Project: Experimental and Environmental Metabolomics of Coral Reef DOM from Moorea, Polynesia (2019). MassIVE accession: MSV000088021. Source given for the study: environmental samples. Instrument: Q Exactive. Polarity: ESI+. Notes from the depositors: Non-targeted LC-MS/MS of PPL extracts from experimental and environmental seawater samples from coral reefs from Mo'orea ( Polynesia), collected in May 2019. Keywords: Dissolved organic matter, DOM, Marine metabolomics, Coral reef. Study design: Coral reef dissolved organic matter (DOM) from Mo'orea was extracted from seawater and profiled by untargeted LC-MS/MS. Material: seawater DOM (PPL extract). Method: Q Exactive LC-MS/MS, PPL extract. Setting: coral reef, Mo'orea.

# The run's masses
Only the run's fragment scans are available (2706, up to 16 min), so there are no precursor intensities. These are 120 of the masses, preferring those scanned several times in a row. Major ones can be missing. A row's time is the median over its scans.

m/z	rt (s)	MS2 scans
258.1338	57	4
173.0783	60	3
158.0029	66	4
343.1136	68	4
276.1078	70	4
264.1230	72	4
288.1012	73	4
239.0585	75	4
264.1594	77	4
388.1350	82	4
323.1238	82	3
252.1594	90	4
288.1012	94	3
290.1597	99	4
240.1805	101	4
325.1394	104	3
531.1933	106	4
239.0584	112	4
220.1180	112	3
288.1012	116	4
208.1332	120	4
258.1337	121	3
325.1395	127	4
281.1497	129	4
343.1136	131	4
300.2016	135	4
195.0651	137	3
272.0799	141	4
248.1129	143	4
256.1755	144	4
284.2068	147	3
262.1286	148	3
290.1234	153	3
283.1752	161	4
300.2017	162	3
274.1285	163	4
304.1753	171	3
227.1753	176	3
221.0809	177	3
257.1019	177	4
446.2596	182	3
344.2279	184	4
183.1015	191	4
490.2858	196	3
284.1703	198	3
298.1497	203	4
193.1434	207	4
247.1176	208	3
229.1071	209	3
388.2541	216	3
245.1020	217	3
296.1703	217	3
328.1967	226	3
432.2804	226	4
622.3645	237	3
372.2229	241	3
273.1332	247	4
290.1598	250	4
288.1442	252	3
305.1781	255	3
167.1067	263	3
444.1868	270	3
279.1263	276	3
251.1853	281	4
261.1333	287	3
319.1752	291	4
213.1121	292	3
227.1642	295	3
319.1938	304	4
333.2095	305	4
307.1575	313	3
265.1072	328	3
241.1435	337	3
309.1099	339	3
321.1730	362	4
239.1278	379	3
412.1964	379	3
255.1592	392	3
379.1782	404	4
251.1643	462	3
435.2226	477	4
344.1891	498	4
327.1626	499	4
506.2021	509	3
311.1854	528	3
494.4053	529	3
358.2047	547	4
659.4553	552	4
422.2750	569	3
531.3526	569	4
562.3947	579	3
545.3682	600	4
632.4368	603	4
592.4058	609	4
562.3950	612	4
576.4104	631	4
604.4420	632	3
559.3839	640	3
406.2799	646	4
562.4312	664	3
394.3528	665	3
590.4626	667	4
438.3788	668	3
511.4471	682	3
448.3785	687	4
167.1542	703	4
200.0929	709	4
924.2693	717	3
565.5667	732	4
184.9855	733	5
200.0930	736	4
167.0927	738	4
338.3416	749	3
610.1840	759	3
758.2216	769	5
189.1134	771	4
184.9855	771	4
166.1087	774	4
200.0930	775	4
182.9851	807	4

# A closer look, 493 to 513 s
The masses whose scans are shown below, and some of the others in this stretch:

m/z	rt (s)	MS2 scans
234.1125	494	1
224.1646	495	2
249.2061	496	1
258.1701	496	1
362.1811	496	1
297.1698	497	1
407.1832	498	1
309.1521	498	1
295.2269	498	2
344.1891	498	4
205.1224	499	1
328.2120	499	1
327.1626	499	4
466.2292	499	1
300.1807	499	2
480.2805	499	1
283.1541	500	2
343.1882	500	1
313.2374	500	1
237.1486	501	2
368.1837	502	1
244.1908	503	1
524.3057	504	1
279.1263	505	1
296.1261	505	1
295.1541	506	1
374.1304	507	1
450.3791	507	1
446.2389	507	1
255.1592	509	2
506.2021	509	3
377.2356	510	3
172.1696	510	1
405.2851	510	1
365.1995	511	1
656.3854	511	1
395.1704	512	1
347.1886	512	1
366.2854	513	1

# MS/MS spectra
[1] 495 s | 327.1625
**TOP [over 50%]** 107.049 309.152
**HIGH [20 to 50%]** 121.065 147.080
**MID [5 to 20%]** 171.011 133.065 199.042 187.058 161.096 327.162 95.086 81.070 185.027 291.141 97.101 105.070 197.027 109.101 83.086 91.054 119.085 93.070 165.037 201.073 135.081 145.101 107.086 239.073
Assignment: Ion formula probably C17H27O4S+. (p = 0.76)

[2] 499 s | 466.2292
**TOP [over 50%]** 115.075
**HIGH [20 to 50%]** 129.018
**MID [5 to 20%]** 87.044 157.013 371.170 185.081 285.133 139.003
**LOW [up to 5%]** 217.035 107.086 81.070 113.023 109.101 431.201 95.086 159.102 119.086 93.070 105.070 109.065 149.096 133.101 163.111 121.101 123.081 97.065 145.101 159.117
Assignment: Likely formula C20H32O11 ([M+NH4]+, ion C20H36NO11+). (p = 0.94) Likely class: Carboxylic acids and derivatives.

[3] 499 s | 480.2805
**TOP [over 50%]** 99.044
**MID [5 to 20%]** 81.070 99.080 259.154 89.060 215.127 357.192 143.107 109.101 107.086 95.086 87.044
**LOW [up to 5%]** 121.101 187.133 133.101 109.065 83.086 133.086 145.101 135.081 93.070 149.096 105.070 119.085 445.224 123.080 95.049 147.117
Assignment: Likely formula C22H38O10 ([M+NH4]+, ion C22H42NO10+). (p = 0.94)

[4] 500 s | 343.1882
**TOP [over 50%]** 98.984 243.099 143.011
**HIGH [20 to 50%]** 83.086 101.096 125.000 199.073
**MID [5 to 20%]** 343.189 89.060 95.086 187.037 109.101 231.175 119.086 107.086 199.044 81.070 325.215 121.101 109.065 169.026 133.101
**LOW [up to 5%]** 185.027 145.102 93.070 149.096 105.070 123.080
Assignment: [M+H]+ of C14H31O7P; best candidate, uncertain: bis(2-butoxyethyl) 2-hydroxyethyl phosphate, CCCCOCCOP(=O)(OCCO)OCCOCCCC. (p = 0.61). Likely class: Organic phosphoric acids and derivatives.
Ranked candidates for C14H31O7P [M+H]+: 0.61 bis(2-butoxyethyl) 2-hydroxyethyl phosphate, CCCCOCCOP(=O)(OCCO)OCCOCCCC | 0.05 CCCCOCCOCCOP(=O)(O)OCCOCCCC (in silico) | 0.34 none of these

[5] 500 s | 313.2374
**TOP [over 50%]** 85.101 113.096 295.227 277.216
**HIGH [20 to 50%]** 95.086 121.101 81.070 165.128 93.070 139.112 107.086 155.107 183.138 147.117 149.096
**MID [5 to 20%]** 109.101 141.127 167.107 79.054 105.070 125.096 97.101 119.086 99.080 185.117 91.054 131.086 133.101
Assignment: The ion is C18H33O4+. (p = 0.99).
Ranked candidates for C18H32O4 [M+H]+: 0.13 10,12-dioxooctadecanoic acid, CCCCCCC(=O)CC(=O)CCCCCCCCC(=O)O | 0.87 none of these

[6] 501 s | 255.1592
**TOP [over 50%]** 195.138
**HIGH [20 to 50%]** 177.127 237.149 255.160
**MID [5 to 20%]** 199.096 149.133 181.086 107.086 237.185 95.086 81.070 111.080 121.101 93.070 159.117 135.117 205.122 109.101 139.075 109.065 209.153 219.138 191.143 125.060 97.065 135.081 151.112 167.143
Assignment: Assigned product ions: 195.138 C12H19O2+, 177.127 C12H17O+. Likely formula C14H22O4 ([M+H]+, ion C14H23O4+). (p = 0.71)

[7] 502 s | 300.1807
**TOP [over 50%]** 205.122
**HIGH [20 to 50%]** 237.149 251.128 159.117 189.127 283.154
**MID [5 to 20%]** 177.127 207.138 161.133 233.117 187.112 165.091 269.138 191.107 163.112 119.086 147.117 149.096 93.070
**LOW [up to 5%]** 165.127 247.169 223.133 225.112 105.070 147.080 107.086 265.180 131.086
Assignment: Likely formula C15H22O5 ([M+NH4]+, ion C15H26NO5+). (p = 0.99)

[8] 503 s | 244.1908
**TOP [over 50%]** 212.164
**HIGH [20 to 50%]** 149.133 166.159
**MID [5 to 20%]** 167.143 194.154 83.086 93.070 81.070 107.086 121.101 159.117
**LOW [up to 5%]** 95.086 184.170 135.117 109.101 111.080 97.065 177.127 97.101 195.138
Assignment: Likely formula C13H25NO3 ([M+H]+, ion C13H26NO3+). (p = 1.00) Likely class: Fatty Acyls.

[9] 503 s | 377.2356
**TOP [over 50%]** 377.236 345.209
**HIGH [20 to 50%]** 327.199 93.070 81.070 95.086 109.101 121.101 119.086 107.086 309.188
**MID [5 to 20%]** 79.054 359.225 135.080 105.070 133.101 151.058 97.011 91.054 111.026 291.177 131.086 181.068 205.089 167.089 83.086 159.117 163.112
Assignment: Tentative formulas, best first: C19H37O5S+, score 0.68. If right, neutral C19H36O5S, [M+H]+. Assuming C19H37O5S+: assigned product ions: 345.209 C18H33O4S+, 327.199 C18H31O3S+, 109.101 C8H13+, 95.086 C7H11+, 93.070 C7H9+, 81.070 C6H9+. Precursor loses H2O to 359.225, CH4O to 345.209.

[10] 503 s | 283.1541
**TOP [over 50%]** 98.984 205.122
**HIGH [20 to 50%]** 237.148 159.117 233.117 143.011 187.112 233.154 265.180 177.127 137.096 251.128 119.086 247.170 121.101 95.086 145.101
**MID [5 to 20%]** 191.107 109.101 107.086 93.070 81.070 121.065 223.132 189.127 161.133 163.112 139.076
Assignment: Comes out with scan 7, and the two masses fit one molecule, C15H22O5, as [M+NH4]+ there and [M+H]+ here. That would make the ion C15H23O5+.
Ranked candidates for C15H22O5 [M+H]+: 0.16 artemisinin, CC1CCC2C(C)C(=O)OC3OC4(C)CCC1C32OO4 | 0.84 none of these

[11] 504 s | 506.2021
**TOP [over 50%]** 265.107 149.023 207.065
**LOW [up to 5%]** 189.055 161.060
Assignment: Peaks explained: 265.107 C14H17O5+, 149.023 C8H5O3+. Likely formula C25H28O10 ([M+NH4]+, ion C25H32NO10+). (p = 0.96). Likely class: Carboxylic acids and derivatives.
Ranked candidates for C25H28O10 [M+NH4]+: 0.06 CC(O)COC(=O)c1ccc(C(=O)OCC(C)OC(=O)c2ccc(C(=O)OCC(C)O)cc2)cc1 | 0.04 CC(O)COC(=O)c1ccccc1C(=O)OCC(C)OC(=O)c1ccccc1C(=O)OCC(C)O (in silico) | 0.90 none of these

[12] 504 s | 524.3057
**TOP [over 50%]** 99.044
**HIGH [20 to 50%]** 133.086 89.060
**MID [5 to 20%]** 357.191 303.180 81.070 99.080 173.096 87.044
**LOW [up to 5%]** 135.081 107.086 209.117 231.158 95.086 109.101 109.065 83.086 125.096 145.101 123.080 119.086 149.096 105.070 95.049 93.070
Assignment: Assigned ions: 303.180 C15H27O6+, 133.086 C6H13O3+, 99.044 C5H7O2+, 89.060 C4H9O2+. Likely formula C24H42O11 ([M+NH4]+, ion C24H46NO11+). (p = 0.95) Likely class: Organooxygen compounds.

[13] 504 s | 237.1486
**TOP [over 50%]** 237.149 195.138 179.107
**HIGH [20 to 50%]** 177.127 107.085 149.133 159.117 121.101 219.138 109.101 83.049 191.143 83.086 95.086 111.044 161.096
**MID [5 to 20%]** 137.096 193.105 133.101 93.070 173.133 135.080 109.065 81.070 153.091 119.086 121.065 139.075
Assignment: The ion is C14H21O3+. (p = 1.00)

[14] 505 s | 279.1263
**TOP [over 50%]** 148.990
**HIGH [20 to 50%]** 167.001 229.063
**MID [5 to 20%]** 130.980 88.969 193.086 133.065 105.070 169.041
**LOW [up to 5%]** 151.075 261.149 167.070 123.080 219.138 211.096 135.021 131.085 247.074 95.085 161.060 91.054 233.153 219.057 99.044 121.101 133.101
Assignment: Tentative formulas, best first: C12H23O5S+, score 0.31. By mass alone: 105.070 C8H9+.

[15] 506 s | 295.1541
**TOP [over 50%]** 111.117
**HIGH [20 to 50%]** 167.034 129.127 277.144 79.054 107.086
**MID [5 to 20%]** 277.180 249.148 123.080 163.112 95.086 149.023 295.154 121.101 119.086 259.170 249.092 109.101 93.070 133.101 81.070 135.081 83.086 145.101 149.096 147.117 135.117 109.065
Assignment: Fragment formulas: 167.034 C8H7O4+, 129.127 C8H17O+, 111.117 C8H15+. The ion is C16H23O5+. (p = 1.00) Likely class: Benzene and substituted derivatives.

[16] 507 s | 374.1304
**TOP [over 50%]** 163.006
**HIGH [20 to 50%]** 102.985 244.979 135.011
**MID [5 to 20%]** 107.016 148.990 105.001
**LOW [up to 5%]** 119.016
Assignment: Fragment formulas: 244.979 C5H9O7S2+, 163.006 C5H7O4S+, 148.990 C4H5O4S+, 135.011 C4H7O3S+, 107.016 C3H7O2S+, 102.985 C3H3O2S+. Ion formula probably C13H28NO7S2+. (p = 0.71).
Ranked candidates for C13H24O7S2 [M+NH4]+: 0.10 COC(=O)CSC(C(=O)OC(C)(C)C)S(=O)(=O)OC(C)(C)C (in silico) | 0.90 none of these

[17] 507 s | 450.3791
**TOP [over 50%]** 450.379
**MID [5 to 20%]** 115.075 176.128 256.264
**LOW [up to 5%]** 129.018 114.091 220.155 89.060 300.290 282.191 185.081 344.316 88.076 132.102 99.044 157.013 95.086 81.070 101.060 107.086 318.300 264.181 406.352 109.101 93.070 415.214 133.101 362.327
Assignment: Assigned product ions: 256.264 C16H34NO+, 176.128 C8H18NO3+, 115.075 C6H11O2+. Ion formula probably C24H52NO6+. (p = 0.54)

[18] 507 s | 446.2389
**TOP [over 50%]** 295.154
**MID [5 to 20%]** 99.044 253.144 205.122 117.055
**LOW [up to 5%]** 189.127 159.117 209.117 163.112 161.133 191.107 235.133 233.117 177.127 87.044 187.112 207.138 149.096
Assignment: Likely formula C21H32O9 ([M+NH4]+, ion C21H36NO9+). (p = 0.98) Likely class: Prenol lipids.

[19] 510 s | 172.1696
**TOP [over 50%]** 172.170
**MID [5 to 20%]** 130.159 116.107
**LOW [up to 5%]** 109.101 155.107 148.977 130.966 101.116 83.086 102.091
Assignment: Likely formula C10H21NO ([M+H]+, ion C10H22NO+). (p = 0.96).
Ranked candidates for C10H21NO [M+H]+: 0.14 N,N-Dibutylacetamide, CCCCN(CCCC)C(C)=O | 0.86 none of these

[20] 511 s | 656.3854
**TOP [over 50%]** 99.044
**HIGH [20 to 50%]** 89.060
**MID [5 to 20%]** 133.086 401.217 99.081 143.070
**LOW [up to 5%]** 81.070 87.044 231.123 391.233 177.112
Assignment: Likely formula C30H54O14 ([M+NH4]+, ion C30H58NO14+). (p = 0.99) Likely class: Carboxylic acids and derivatives.

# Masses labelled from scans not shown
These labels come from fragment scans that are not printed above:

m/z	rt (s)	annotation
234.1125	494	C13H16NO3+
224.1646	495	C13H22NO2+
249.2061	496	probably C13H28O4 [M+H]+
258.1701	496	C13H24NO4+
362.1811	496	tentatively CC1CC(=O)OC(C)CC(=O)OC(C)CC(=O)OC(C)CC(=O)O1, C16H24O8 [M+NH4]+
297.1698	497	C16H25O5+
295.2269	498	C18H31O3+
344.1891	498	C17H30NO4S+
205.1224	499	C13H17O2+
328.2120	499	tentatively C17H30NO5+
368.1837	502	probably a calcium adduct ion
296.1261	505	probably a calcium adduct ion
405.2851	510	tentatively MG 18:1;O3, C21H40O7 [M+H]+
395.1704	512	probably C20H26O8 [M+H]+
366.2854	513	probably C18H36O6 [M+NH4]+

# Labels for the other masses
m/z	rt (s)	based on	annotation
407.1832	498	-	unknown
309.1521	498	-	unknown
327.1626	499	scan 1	tentatively C17H27O4S+
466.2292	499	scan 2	probably C20H32O11 [M+NH4]+
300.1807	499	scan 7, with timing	probably [M+NH4]+ of the molecule that gives 283.1541 (C15H22O5)
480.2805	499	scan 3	probably C22H38O10 [M+NH4]+
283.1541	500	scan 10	probably C15H22O5 [M+H]+
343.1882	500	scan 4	tentatively bis(2-butoxyethyl) 2-hydroxyethyl phosphate, C14H31O7P [M+H]+, usually a lab contaminant
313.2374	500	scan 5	C18H33O4+
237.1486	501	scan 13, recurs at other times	C14H21O3+ (perhaps background, or a peak's tail)
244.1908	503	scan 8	probably C13H25NO3 [M+H]+
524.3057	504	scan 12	probably C24H42O11 [M+NH4]+
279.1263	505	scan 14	unknown
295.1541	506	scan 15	C16H23O5+
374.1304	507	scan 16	tentatively C13H28NO7S2+
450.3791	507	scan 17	tentatively C24H52NO6+, in a PEG-type series, so probably a contaminant
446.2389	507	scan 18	probably C21H32O9 [M+NH4]+
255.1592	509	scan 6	probably C14H22O4 [M+H]+
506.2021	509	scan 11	probably C25H28O10 [M+NH4]+
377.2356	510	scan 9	unknown
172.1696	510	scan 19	probably C10H21NO [M+H]+
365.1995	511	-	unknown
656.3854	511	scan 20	probably C30H54O14 [M+NH4]+
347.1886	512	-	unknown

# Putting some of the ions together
- At 500 s, 2 masses probably come from one molecule, C15H22O5: 283.1541 [M+H]+ and 300.1807 [M+NH4]+.